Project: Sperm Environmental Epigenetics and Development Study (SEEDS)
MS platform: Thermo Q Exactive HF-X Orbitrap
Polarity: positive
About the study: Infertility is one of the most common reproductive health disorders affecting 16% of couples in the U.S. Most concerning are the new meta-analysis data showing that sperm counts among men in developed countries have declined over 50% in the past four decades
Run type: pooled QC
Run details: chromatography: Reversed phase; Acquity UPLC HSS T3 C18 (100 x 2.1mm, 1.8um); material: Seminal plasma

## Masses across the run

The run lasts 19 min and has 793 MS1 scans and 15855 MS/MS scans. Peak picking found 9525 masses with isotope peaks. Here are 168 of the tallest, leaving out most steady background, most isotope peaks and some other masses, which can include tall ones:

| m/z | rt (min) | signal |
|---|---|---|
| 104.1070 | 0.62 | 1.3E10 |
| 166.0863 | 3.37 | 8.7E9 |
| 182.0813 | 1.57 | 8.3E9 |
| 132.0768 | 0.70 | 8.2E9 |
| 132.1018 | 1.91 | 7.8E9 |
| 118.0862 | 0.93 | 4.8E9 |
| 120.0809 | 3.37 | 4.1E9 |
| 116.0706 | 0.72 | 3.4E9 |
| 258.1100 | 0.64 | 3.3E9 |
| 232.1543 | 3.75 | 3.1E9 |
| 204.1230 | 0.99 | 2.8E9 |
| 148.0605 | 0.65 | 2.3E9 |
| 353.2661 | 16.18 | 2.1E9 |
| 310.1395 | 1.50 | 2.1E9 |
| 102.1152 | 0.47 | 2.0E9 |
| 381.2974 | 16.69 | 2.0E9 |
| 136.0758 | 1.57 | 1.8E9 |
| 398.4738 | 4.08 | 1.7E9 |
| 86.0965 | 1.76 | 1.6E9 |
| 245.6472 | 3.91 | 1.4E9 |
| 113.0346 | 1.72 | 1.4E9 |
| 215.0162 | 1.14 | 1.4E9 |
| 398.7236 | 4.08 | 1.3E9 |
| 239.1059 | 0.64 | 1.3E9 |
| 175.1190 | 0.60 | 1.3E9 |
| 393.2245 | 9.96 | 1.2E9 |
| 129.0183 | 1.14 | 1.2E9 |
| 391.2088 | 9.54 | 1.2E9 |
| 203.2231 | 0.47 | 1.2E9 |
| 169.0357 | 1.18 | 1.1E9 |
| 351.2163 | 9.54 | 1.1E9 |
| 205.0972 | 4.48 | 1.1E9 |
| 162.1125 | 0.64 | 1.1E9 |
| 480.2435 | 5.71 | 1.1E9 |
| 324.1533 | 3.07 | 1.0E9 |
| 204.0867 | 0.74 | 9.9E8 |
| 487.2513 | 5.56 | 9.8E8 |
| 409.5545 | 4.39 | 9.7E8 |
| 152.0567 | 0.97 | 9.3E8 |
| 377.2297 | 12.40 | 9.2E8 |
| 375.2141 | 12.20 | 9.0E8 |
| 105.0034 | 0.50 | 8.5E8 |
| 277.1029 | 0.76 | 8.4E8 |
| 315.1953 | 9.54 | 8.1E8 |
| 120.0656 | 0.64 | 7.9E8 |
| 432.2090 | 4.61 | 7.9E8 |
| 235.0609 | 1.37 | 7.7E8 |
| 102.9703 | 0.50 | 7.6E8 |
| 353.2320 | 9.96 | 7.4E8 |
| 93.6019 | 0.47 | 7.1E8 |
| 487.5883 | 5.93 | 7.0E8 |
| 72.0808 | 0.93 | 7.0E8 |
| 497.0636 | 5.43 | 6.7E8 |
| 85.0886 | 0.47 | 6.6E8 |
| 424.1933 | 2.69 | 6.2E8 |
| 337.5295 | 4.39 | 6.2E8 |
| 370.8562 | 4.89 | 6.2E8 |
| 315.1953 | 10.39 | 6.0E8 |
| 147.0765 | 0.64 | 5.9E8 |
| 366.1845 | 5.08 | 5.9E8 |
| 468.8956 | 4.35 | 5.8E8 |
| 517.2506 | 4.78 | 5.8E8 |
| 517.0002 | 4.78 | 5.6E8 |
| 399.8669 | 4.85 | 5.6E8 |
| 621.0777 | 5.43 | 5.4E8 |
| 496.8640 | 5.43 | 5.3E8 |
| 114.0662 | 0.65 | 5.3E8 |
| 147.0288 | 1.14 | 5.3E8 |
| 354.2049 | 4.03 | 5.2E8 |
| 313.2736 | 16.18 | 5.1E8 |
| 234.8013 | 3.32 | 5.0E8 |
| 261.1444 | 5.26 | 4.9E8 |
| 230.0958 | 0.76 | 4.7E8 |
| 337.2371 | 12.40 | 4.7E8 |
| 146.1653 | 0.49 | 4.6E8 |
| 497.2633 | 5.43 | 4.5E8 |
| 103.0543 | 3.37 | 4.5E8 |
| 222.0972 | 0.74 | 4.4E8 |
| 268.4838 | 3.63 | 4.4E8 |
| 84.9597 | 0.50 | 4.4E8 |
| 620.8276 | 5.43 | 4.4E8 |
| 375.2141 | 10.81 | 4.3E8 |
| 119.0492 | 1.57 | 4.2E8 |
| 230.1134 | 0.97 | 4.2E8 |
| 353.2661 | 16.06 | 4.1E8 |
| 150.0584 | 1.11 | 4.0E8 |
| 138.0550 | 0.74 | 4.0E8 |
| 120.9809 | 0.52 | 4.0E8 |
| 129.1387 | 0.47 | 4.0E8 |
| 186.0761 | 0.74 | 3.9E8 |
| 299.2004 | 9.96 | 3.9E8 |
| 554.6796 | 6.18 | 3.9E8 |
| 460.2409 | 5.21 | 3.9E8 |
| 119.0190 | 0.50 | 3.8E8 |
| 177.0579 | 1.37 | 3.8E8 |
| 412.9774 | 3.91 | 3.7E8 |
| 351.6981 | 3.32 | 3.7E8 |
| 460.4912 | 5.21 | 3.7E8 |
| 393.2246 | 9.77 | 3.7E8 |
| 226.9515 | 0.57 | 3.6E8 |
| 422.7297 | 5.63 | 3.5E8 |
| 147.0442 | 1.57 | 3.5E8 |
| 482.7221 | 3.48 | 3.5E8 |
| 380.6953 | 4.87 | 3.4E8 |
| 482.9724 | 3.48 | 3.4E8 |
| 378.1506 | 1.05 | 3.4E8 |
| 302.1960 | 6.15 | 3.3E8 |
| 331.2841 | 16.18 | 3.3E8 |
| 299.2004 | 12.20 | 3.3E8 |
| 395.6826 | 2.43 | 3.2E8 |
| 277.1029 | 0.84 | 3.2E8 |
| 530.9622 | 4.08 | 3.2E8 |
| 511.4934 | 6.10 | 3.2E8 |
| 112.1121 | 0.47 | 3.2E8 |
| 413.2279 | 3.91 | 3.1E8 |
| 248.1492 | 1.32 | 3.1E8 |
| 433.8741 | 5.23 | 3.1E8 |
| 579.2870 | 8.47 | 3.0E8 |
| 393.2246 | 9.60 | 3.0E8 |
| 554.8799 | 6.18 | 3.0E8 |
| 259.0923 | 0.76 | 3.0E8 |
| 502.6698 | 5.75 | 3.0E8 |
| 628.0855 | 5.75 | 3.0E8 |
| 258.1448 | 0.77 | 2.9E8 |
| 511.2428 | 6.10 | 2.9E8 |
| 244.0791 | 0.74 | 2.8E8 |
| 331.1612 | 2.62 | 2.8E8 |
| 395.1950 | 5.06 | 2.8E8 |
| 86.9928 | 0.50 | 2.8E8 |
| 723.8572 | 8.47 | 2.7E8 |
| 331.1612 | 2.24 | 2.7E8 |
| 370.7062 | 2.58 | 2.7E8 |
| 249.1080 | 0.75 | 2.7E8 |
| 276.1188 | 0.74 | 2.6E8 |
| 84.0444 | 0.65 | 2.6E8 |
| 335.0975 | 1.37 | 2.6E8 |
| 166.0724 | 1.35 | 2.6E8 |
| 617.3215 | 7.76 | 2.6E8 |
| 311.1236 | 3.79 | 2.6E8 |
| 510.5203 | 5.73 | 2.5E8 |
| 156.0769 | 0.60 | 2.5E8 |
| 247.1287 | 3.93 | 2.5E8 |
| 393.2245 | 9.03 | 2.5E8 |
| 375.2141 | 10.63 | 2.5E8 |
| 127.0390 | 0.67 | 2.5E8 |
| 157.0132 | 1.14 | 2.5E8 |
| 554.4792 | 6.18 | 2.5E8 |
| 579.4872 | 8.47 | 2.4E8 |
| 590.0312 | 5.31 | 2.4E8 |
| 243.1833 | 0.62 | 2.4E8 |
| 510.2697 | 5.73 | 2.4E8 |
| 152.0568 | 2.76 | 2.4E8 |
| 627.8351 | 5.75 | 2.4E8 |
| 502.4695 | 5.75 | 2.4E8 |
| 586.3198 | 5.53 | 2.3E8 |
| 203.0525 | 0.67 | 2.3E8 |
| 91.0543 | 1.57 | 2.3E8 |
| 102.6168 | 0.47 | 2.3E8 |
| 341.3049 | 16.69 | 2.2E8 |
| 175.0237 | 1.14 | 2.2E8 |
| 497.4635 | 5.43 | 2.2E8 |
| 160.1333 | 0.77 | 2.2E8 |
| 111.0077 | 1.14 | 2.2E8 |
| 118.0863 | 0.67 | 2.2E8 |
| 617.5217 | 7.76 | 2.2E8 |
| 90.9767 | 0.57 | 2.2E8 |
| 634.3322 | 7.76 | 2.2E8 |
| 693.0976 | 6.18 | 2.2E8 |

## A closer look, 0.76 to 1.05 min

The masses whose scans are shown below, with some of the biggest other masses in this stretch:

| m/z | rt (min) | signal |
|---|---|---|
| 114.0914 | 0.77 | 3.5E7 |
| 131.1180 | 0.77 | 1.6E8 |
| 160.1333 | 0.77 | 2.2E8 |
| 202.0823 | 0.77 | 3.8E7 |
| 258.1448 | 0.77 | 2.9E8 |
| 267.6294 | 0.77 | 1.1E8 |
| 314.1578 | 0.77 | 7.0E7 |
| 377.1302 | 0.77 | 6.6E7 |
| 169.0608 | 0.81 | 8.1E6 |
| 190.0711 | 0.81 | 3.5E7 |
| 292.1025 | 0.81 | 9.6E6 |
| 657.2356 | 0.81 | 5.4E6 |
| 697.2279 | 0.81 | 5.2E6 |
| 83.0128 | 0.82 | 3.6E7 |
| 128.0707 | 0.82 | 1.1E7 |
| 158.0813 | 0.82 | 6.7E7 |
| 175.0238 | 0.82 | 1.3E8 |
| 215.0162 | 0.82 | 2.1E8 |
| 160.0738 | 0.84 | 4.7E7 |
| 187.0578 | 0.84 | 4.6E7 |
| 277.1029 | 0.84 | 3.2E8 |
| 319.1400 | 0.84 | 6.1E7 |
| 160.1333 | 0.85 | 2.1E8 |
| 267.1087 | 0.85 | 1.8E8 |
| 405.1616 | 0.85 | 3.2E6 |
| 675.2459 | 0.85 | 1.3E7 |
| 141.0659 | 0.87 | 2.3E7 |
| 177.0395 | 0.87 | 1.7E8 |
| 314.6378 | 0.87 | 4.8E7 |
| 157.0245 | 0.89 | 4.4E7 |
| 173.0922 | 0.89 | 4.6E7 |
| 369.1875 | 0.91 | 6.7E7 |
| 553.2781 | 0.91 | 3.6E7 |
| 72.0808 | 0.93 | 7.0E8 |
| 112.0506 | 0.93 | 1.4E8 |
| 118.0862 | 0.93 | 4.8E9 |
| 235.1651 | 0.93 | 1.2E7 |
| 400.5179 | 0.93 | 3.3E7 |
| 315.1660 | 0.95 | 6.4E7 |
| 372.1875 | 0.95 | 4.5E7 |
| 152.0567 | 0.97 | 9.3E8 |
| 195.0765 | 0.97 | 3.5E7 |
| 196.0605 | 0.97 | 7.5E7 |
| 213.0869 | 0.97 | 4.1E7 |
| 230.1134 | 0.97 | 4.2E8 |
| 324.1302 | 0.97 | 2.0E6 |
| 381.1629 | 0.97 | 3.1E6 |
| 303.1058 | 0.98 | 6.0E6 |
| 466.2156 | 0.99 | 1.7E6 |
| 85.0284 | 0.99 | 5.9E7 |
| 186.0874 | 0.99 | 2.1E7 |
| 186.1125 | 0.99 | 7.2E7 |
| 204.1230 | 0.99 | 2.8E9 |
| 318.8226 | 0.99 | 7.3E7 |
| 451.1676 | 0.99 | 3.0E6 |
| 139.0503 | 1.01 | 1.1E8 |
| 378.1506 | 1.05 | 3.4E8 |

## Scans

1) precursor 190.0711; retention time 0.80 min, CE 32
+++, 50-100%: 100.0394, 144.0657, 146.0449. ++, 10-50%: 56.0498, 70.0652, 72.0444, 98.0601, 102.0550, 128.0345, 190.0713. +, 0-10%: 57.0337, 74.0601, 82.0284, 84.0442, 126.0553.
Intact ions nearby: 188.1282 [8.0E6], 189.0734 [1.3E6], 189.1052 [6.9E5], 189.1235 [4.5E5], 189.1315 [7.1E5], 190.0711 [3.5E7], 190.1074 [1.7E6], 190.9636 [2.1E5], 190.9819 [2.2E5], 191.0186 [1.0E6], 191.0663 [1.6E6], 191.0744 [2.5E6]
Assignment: Likely formula C7H11NO5 ([M+H]+, ion C7H12NO5+). Confidence 0.91. Class: Carboxylic acids and derivatives.
Annotated peaks: 56.0498: C3H6N+ (loss of C4H6O5); 70.0652: C4H8N+ (loss of C3H4O5); 72.0444: C3H6NO+ (loss of C4H6O4); 74.0601: C3H8NO+ (loss of C4H4O4); 82.0284: C4H4NO+ (loss of C3H8O4); 84.0442: C4H6NO+ (loss of C3H6O4); 98.0601: C5H8NO+ (loss of C2H4O4); 100.0394: C4H6NO2+ (loss of C3H6O3); 102.0550: C4H8NO2+ (loss of C3H4O3); 126.0553: C6H8NO2+ (loss of CH2O2 + H2O); 128.0345: C5H6NO3+ (loss of C2H6O2); 144.0657: C6H10NO3+ (loss of CH2O2); 146.0449: C5H8NO4+ (loss of C2H4O); 190.0713: precursor

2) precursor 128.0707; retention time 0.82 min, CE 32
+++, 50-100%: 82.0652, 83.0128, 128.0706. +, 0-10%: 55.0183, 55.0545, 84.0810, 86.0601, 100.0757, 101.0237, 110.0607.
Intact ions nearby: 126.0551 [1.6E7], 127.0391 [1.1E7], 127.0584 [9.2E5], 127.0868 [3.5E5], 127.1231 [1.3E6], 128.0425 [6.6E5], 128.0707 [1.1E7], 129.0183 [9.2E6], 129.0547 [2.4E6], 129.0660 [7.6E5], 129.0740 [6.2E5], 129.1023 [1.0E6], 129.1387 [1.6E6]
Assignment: Composition C6H10NO2+; not identified further. Confidence 1.00.
Annotated peaks: 55.0183: C3H3O+ (loss of C3H7NO); 55.0545: C4H7+ (loss of C2H3NO2); 82.0652: C5H8N+ (loss of CH2O2); 83.0128: C4H3O2+ (loss of C2H7N); 100.0757: C5H10NO+ (loss of CO); 128.0706: precursor
Possible structures (probability): 15% O=C(O)C1=NCCCC1 as [M+H]+; 7% Isoguvacine, O=C(O)C1=CCNCC1 as [M+H]+; 4% O=C(O)C1CCC(O)CN1 as [M+H-H2O]+; 4% 4-Methylene-proline, C=C1CNC(C(=O)O)C1 as [M+H]+; 70% something else

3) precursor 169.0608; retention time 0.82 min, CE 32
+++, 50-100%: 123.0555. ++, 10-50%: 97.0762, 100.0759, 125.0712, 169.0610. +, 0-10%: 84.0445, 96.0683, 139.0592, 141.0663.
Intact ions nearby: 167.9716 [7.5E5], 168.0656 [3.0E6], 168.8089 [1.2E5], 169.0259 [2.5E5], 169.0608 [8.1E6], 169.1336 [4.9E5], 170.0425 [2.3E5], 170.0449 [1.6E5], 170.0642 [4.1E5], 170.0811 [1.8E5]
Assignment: Composition C7H9N2O3+; not identified further. Confidence 1.00. Class: Azoles.
Annotated peaks: 84.0445: C4H6NO+ (loss of C3H3NO2); 97.0762: C5H9N2+ (loss of C2O3); 123.0555: C6H7N2O+ (loss of CH2O2); 125.0712: C6H9N2O+ (loss of CO2); 169.0610: precursor

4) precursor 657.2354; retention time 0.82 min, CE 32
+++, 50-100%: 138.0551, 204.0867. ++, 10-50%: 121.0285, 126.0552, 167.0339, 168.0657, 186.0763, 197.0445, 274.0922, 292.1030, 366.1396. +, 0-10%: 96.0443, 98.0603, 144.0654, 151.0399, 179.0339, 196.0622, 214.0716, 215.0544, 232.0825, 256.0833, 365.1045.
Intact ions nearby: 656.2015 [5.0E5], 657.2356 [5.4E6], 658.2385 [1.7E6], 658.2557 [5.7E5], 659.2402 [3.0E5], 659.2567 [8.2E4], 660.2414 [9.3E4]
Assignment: [M+H-H2O]+, C25H42N2O19, OCC1OC(OC2C(CO)OC(O)C(NC(C)=O)C2O)C(O)C(OC2(C(=O)O)CC(O)C(NC(C)=O)C(C(O)C(O)CO)O2)C1O, 3'-SLN [level 2] The isomer 6'-SLN (CC(=O)NC1C(O)OC(CO)C(OC2OC(COC3(C(=O)O)CC(O)C(NC(C)=O)C(C(O)C(O)CO)O3)C(O)C(O)C2O)C1O) fits about as well.
Annotated peaks: 96.0443: C5H6NO+; 98.0603: C5H8NO+; 121.0285: C7H5O2+; 126.0552: C6H8NO2+; 138.0551: C7H8NO2+; 144.0654: C6H10NO3+; 151.0399: C8H7O3+; 167.0339: C8H7O4+; 168.0657: C8H10NO3+; 179.0339: C9H7O4+; 186.0763: C8H12NO4+; 197.0445: C9H9O5+; 204.0867: C8H14NO5+; 214.0716: C9H12NO5+; 215.0544: C9H11O6+; 232.0825: C9H14NO6+; 274.0922: C11H16NO7+; 292.1030: C11H18NO8+; 366.1396: C14H24NO10+

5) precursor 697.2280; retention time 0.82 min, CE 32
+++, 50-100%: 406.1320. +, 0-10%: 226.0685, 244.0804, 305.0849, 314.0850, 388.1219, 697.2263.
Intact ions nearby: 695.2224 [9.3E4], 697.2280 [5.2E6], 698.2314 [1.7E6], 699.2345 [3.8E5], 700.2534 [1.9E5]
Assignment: Likely formula C25H42N2O19 ([M+Na]+, ion C25H42N2NaO19+). Confidence 1.00. Class: Organooxygen compounds.
Annotated peaks: 388.1219: C14H23NNaO10+; 406.1320: C14H25NNaO11+; 697.2263: precursor
Possible structures for C25H42N2O19 [M+Na]+ (probability): 7% CC(=O)NC1C(O)OC(COC2(C(=O)O)CC(O)C(NC(C)=O)C(C(O)C(O)CO)O2)C(OC2OC(CO)C(O)C(O)C2O)C1O; 7% 3'-SLN, CC(=O)NC1C(O)OC(CO)C(OC2OC(CO)C(O)C(OC3(C(=O)O)CC(O)C(NC(C)=O)C(C(O)C(O)CO)O3)C2O)C1O; 7% CC(=O)NC1C(O)OC(CO)C(OC2OC(CO)C(OC3(C(=O)O)CC(O)C(NC(C)=O)C(C(O)C(O)CO)O3)C(O)C2O)C1O; 6% 6'-SLN, CC(=O)NC1C(O)OC(CO)C(OC2OC(COC3(C(=O)O)CC(O)C(NC(C)=O)C(C(O)C(O)CO)O3)C(O)C(O)C2O)C1O; 4% Adgggg, CC(=O)NC1C(O)CC(OC2C(O)C(CO)OC(OC3C(O)C(CO)OC(O)C3NC(C)=O)C2O)(C(=O)O)OC1C(O)C(O)CO; 69% something else

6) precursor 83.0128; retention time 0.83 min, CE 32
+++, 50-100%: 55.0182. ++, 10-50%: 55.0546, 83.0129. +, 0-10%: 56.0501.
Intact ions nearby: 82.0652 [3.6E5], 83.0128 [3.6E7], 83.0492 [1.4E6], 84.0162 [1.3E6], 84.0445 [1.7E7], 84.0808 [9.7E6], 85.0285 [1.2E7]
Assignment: Composition C4H3O2+; not identified further. Confidence 1.00.
Annotated peaks: 55.0182: C3H3O+ (loss of CO); 83.0129: precursor

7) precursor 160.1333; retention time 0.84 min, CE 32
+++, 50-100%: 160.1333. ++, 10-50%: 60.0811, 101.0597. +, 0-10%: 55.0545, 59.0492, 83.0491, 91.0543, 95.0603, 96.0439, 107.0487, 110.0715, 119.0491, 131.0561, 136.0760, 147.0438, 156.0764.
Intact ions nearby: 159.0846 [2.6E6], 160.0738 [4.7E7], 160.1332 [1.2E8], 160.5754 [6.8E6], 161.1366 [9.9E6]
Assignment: Composition C8H18NO2+; not identified further. Confidence 1.00.
Annotated peaks: 55.0545: C4H7+ (loss of C4H11NO2); 60.0811: C3H10N+ (loss of C5H8O2); 83.0491: C5H7O+; 101.0597: C5H9O2+ (loss of C3H9N); 160.1333: precursor

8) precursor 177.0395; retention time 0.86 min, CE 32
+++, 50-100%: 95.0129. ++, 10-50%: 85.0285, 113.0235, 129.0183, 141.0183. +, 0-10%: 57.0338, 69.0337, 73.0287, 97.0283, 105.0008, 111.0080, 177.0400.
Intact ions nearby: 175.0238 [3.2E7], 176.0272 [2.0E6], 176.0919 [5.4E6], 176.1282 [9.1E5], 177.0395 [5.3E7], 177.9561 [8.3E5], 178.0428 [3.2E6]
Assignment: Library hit: Ascorbic acid; C6H8O6; [M+H]+; OCC(O)C1OC(=O)C(O)=C1O. The spectrum does not separate it from OCC(O)c1oc(O)c(O)c1O. Class: Organoheterocyclic compounds / Dihydrofurans.
Annotated peaks: 57.0338: C3H5O+ (loss of C3H4O5); 69.0337: C4H5O+ (loss of C2H4O5); 73.0287: C3H5O2+ (loss of C3H4O4); 85.0285: C4H5O2+ (loss of C2H4O4); 95.0129: C5H3O2+; 97.0283: C5H5O2+ (loss of CH4O4); 111.0080: C5H3O3+; 113.0235: C5H5O3+ (loss of CH2O2 + H2O); 129.0183: C5H5O4+ (loss of CH4O2); 141.0183: C6H5O4+ (loss of 2 H2O); 177.0400: precursor

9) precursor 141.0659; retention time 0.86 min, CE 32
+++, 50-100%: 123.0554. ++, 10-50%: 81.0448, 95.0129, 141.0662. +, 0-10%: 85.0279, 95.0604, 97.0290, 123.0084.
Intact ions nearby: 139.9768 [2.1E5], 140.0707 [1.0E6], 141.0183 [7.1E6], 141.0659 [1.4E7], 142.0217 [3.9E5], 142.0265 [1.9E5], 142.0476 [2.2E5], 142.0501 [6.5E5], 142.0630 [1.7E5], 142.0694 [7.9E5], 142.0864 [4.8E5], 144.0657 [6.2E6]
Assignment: Composition C6H9N2O2+; not identified further. Confidence 1.00. Class: Azoles.
Annotated peaks: 81.0448: C4H5N2+ (loss of C2H4O2); 95.0129: C5H3O2+ (loss of CH6N2); 95.0604: C5H7N2+ (loss of CH2O2); 123.0554: C6H7N2O+ (loss of H2O); 141.0662: precursor

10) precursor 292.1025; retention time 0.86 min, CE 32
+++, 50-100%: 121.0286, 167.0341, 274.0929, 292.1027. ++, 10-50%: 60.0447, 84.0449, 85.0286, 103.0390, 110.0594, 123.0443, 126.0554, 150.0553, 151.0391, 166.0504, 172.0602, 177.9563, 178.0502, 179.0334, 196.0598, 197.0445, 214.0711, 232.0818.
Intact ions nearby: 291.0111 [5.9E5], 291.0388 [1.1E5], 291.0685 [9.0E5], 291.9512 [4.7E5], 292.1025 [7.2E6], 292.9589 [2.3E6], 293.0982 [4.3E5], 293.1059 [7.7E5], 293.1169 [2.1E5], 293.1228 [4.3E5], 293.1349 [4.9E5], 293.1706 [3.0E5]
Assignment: Comes out with scan 4, which has this ion among its fragments, so it may be a piece formed before the scan. Without that clue: Composition C11H18NO8+; not identified further. Confidence 1.00.
Annotated peaks: 60.0447: C2H6NO+; 84.0449: C4H6NO+; 85.0286: C4H5O2+; 103.0390: C4H7O3+ (loss of C7H11NO5); 110.0594: C6H8NO+ (loss of C5H10O7); 121.0286: C7H5O2+; 123.0443: C7H7O2+ (loss of C4H11NO6); 126.0554: C6H8NO2+ (loss of C5H10O6); 150.0553: C8H8NO2+; 151.0391: C8H7O3+; 166.0504: C8H8NO3+; 167.0341: C8H7O4+; 172.0602: C7H10NO4+ (loss of C4H8O4); 178.0502: C9H8NO3+; 179.0334: C9H7O4+; 196.0598: C9H10NO4+; 197.0445: C9H9O5+; 214.0711: C9H12NO5+ (loss of C2H6O3); 232.0818: C9H14NO6+ (loss of C2H4O2); 274.0929: C11H16NO7+ (loss of H2O); 292.1027: precursor

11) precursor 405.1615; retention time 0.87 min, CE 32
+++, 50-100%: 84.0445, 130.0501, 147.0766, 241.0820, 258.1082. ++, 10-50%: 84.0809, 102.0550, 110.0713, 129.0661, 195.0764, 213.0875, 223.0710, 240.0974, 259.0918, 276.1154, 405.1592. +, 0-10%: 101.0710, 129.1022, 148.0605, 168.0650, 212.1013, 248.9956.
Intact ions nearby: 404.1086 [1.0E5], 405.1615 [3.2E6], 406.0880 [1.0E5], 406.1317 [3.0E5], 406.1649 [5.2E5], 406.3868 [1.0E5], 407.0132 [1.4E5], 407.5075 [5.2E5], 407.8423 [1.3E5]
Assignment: Likely formula C15H24N4O9 ([M+H]+, ion C15H25N4O9+). Confidence 1.00.
Annotated peaks: 84.0445: C4H6NO+; 84.0809: C5H10N+; 101.0710: C4H9N2O+; 102.0550: C4H8NO2+; 110.0713: C5H8N3+; 129.0661: C5H9N2O2+; 129.1022: C6H13N2O+; 130.0501: C5H8NO3+; 147.0766: C5H11N2O3+; 148.0605: C5H10NO4+; 168.0650: C8H10NO3+; 195.0764: C9H11N2O3+; 213.0875: C9H13N2O4+ (loss of C6H12N2O5); 223.0710: C10H11N2O4+ (loss of C5H14N2O5); 240.0974: C10H14N3O4+ (loss of C5H11NO5); 241.0820: C10H13N2O5+ (loss of C5H12N2O4); 258.1082: C10H16N3O5+ (loss of C5H9NO4); 259.0918: C10H15N2O6+ (loss of C5H10N2O3); 405.1592: precursor

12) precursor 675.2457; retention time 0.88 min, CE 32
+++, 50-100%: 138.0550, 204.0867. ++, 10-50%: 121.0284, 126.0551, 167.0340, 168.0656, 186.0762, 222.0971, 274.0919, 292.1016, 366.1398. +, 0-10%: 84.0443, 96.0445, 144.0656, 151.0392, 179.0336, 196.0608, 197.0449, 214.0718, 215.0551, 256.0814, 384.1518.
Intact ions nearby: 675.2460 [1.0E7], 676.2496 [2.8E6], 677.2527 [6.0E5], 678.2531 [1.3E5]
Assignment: Putatively 3'-SLN (C25H42N2O19, [M+H]+): CC(=O)NC1C(O)OC(CO)C(OC2OC(CO)C(O)C(OC3(C(=O)O)CC(O)C(NC(C)=O)C(C(O)C(O)CO)O3)C2O)C1O The isomer 6'-SLN (CC(=O)NC1C(O)OC(CO)C(OC2OC(COC3(C(=O)O)CC(O)C(NC(C)=O)C(C(O)C(O)CO)O3)C(O)C(O)C2O)C1O) fits about as well.
Annotated peaks: 84.0443: C4H6NO+; 96.0445: C5H6NO+; 121.0284: C7H5O2+; 126.0551: C6H8NO2+; 138.0550: C7H8NO2+; 144.0656: C6H10NO3+; 151.0392: C8H7O3+; 167.0340: C8H7O4+; 168.0656: C8H10NO3+; 179.0336: C9H7O4+; 186.0762: C8H12NO4+; 196.0608: C9H10NO4+; 197.0449: C9H9O5+; 204.0867: C8H14NO5+; 214.0718: C9H12NO5+; 215.0551: C9H11O6+; 222.0971: C8H16NO6+; 256.0814: C11H14NO6+; 274.0919: C11H16NO7+; 366.1398: C14H24NO10+

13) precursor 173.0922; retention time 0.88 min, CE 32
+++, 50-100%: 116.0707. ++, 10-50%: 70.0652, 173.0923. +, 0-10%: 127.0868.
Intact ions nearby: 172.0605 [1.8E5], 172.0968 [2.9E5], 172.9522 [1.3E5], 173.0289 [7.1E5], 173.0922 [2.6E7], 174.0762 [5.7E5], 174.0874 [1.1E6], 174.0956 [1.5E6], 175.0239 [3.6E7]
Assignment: Glycyl-L-proline, NCC(=O)N1CCCC1C(=O)O or a close isomer (C7H12N2O3, [M+H]+). Confidence 0.90. Class: Carboxylic acids and derivatives.
Annotated peaks: 70.0652: C4H8N+ (loss of C3H5NO3); 116.0707: C5H10NO2+ (loss of C2H3NO); 127.0868: C6H11N2O+ (loss of CH2O2); 173.0923: precursor

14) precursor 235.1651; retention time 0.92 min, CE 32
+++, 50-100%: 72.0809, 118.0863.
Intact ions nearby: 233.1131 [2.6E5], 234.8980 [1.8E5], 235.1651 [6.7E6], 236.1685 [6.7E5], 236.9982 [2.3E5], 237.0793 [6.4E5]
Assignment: Composition C10H23N2O4+; not identified further. Confidence 1.00. Class: Carboxylic acids and derivatives.
Annotated peaks: 72.0809: C4H10N+ (loss of C6H13NO4); 118.0863: C5H12NO2+ (loss of C5H11NO2)

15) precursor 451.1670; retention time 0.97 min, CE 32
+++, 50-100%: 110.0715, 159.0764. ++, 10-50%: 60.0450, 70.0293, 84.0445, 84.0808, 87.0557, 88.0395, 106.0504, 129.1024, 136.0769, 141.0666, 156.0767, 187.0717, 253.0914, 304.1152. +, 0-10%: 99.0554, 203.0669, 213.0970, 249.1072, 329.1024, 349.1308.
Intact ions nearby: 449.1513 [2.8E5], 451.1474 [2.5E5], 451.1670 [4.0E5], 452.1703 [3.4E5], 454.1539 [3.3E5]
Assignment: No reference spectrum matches. No confident formula. Small ions: 159.0764 C6H11N2O3+, 156.0767 C6H10N3O2+, 129.1024 C6H13N2O+, 110.0715 C5H8N3+, 106.0504 C3H8NO3+, 99.0554 C4H7N2O+, 88.0395 C3H6NO2+, 87.0557 C3H7N2O+, 84.0808 C5H10N+, 84.0445 C4H6NO+, 70.0293 C3H4NO+, 60.0450 C2H6NO+. Often a marker: 110.0715 (histidine immonium), 84.0808 (lysine or pipecolate immonium), 84.0445 (glutamate or glutamine fragment); isomers are possible.

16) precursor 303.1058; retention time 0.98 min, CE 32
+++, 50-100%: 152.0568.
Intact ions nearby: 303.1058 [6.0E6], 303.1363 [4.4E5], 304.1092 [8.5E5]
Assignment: Likely guanine, Nc1nc(O)c2[nH]cnc2n1 (C5H5N5O, [2M+H]+). This ion alone may not settle the call. Confidence 0.80.
Annotated peaks: 152.0568: C5H6N5O+ (loss of C5H5N5O)

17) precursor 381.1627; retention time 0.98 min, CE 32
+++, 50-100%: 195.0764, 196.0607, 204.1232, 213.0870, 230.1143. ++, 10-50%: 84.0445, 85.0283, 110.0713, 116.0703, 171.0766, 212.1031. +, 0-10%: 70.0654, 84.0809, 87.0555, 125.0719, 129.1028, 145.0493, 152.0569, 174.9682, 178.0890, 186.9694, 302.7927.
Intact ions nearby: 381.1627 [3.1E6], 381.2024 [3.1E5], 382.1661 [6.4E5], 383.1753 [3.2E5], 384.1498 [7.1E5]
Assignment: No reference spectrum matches. No confident formula. Small ions: 171.0766 C7H11N2O3+, 129.1028 C6H13N2O+, 116.0703 C5H10NO2+, 110.0713 C5H8N3+, 87.0555 C3H7N2O+, 85.0283 C4H5O2+, 84.0809 C5H10N+, 84.0445 C4H6NO+, 70.0654 C4H8N+. Often a marker: 110.0713 (histidine immonium); isomers are possible.

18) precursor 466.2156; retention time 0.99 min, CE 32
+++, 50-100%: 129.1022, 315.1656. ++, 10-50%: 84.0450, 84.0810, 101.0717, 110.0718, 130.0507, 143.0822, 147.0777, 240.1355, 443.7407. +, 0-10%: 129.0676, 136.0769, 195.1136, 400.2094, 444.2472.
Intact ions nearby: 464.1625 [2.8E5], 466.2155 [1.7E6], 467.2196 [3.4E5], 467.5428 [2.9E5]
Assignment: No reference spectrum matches. No confident formula. Small ions: 129.1022 C6H13N2O+, 84.0810 C5H10N+, 84.0450 C4H6NO+. Often a marker: 84.0810 (lysine or pipecolate immonium), 84.0450 (glutamate or glutamine fragment); isomers are possible.

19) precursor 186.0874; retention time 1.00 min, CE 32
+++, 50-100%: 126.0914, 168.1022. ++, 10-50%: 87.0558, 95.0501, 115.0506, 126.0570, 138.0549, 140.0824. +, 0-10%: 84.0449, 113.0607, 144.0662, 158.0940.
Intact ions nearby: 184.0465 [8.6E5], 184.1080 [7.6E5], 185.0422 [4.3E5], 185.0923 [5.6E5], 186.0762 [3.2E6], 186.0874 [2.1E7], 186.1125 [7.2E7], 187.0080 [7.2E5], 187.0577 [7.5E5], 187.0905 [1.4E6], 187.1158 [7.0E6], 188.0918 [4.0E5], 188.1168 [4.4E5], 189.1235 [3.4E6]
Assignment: Composition C7H12N3O3+; not identified further. A better scan would help confirm this. The spectrum may be mixed.

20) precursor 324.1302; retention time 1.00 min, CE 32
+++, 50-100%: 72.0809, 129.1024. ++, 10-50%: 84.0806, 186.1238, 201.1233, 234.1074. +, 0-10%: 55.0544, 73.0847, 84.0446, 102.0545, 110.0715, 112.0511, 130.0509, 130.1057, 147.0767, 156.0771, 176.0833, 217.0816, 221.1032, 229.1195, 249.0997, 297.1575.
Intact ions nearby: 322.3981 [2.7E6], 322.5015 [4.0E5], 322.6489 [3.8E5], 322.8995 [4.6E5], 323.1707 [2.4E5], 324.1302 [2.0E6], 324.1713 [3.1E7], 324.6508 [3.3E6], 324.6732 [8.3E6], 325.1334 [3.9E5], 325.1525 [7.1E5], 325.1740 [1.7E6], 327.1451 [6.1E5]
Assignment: Tentatively Anorexigenic peptide, O=C(O)CNC(=O)C(Cc1cnc[nH]1)NC(=O)C1CCC(=O)N1 or a related isomer (C13H17N5O5, [M+H]+). A better scan would help confirm this. Confidence 0.59. The spectrum may be mixed.
Annotated peaks: 55.0544: C4H7+; 72.0809: C4H10N+; 84.0446: C4H6NO+; 84.0806: C5H10N+; 102.0545: C4H8NO2+; 110.0715: C5H8N3+; 112.0511: C4H6N3O+; 129.1024: C6H13N2O+ (loss of C7H5N3O4); 221.1032: C10H13N4O2+ (loss of C3H5NO3)

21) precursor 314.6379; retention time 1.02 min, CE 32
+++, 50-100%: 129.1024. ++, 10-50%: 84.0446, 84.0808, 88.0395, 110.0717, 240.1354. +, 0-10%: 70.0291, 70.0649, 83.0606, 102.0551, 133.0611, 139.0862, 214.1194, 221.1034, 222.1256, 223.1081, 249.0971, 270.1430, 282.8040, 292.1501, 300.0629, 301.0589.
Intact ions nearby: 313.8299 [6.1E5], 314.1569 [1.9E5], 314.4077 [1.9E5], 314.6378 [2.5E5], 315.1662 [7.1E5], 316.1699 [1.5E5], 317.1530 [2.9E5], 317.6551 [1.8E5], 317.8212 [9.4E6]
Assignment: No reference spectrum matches. No confident formula. Small ions: 110.0717 C5H8N3+, 88.0395 C3H6NO2+, 84.0808 C5H10N+, 84.0446 C4H6NO+, 70.0291 C3H4NO+. Often a marker: 110.0717 (histidine immonium), 84.0808 (lysine or pipecolate immonium), 84.0446 (glutamate or glutamine fragment); isomers are possible. The spectrum may be mixed.

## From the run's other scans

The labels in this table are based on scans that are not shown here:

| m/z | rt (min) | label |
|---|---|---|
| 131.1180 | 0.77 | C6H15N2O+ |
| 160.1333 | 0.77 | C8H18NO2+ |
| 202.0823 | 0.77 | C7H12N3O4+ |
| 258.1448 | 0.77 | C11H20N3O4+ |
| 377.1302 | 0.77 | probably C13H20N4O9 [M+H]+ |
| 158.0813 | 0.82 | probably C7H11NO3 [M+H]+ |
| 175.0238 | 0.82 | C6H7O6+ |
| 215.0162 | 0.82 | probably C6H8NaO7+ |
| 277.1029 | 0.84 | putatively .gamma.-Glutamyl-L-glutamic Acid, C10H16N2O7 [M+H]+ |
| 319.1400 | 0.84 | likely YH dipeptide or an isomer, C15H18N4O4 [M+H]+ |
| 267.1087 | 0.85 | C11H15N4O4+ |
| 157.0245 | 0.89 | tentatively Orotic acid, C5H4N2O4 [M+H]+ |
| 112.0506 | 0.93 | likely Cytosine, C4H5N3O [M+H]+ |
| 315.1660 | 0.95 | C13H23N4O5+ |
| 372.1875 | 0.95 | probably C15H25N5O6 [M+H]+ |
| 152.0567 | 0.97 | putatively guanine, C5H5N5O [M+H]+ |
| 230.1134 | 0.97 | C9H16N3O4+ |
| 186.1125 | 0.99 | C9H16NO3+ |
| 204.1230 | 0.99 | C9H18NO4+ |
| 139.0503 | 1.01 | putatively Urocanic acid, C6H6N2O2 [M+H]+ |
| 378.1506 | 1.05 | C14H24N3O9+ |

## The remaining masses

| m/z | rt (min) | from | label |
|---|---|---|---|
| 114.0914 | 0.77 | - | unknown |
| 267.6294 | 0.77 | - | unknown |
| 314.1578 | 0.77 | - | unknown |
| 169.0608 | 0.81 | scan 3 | C7H9N2O3+ |
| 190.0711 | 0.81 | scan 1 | probably C7H11NO5 [M+H]+ |
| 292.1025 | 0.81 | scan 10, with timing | C11H18NO8+, probably an in-source fragment of the molecule that gives 657.2356 (putatively 3'-SLN or an isomer) |
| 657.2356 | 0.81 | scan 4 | putatively 3'-SLN or an isomer, C25H42N2O19 [M+H-H2O]+ |
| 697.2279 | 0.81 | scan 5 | probably C25H42N2O19 [M+Na]+ |
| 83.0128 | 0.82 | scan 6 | C4H3O2+ |
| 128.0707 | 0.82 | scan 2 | C6H10NO2+ |
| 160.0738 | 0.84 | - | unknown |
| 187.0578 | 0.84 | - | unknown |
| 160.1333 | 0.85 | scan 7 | C8H18NO2+ |
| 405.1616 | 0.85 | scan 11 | probably C15H24N4O9 [M+H]+ |
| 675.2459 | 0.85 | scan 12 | putatively 3'-SLN or an isomer, C25H42N2O19 [M+H]+ |
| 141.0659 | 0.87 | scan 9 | C6H9N2O2+ |
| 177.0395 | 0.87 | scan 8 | putatively Ascorbic acid or an isomer, C6H8O6 [M+H]+ |
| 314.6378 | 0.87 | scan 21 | unknown |
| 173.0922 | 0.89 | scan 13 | Glycyl-L-proline or an isomer, C7H12N2O3 [M+H]+ |
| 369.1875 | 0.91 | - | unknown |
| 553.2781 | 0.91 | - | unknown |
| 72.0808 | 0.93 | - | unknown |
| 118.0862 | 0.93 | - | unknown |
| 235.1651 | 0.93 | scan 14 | C10H23N2O4+ |
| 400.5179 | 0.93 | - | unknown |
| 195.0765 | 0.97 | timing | probably [M+H-H2O]+ of the molecule that gives 230.1134 (C9H12N2O4) |
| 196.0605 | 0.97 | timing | probably [M+H-NH3]+ of the molecule that gives 230.1134 (C9H12N2O4) |
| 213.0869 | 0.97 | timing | probably [M+H]+ of the molecule that gives 230.1134 (C9H12N2O4) |
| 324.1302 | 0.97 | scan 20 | tentatively Anorexigenic peptide or an isomer, C13H17N5O5 [M+H]+ (the spectrum may be mixed) |
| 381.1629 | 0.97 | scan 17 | unknown |
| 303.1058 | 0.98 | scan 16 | likely guanine, C5H5N5O [2M+H]+ |
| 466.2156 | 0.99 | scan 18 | unknown |
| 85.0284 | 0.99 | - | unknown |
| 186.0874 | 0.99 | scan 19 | probably C7H12N3O3+ (the spectrum may be mixed) |
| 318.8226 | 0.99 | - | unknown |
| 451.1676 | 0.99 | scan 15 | unknown |

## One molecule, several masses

- At 0.81 min, 2 masses probably come from one molecule, putatively 3'-SLN or an isomer (C25H42N2O19): 657.2356 [M+H-H2O]+ and 292.1025 fragment.
- At 0.97 min, 4 masses probably come from one molecule, C9H12N2O4: 230.1134 [M+NH4]+, 213.0869 [M+H]+, 195.0765 [M+H-H2O]+ and 196.0605 [M+H-NH3]+.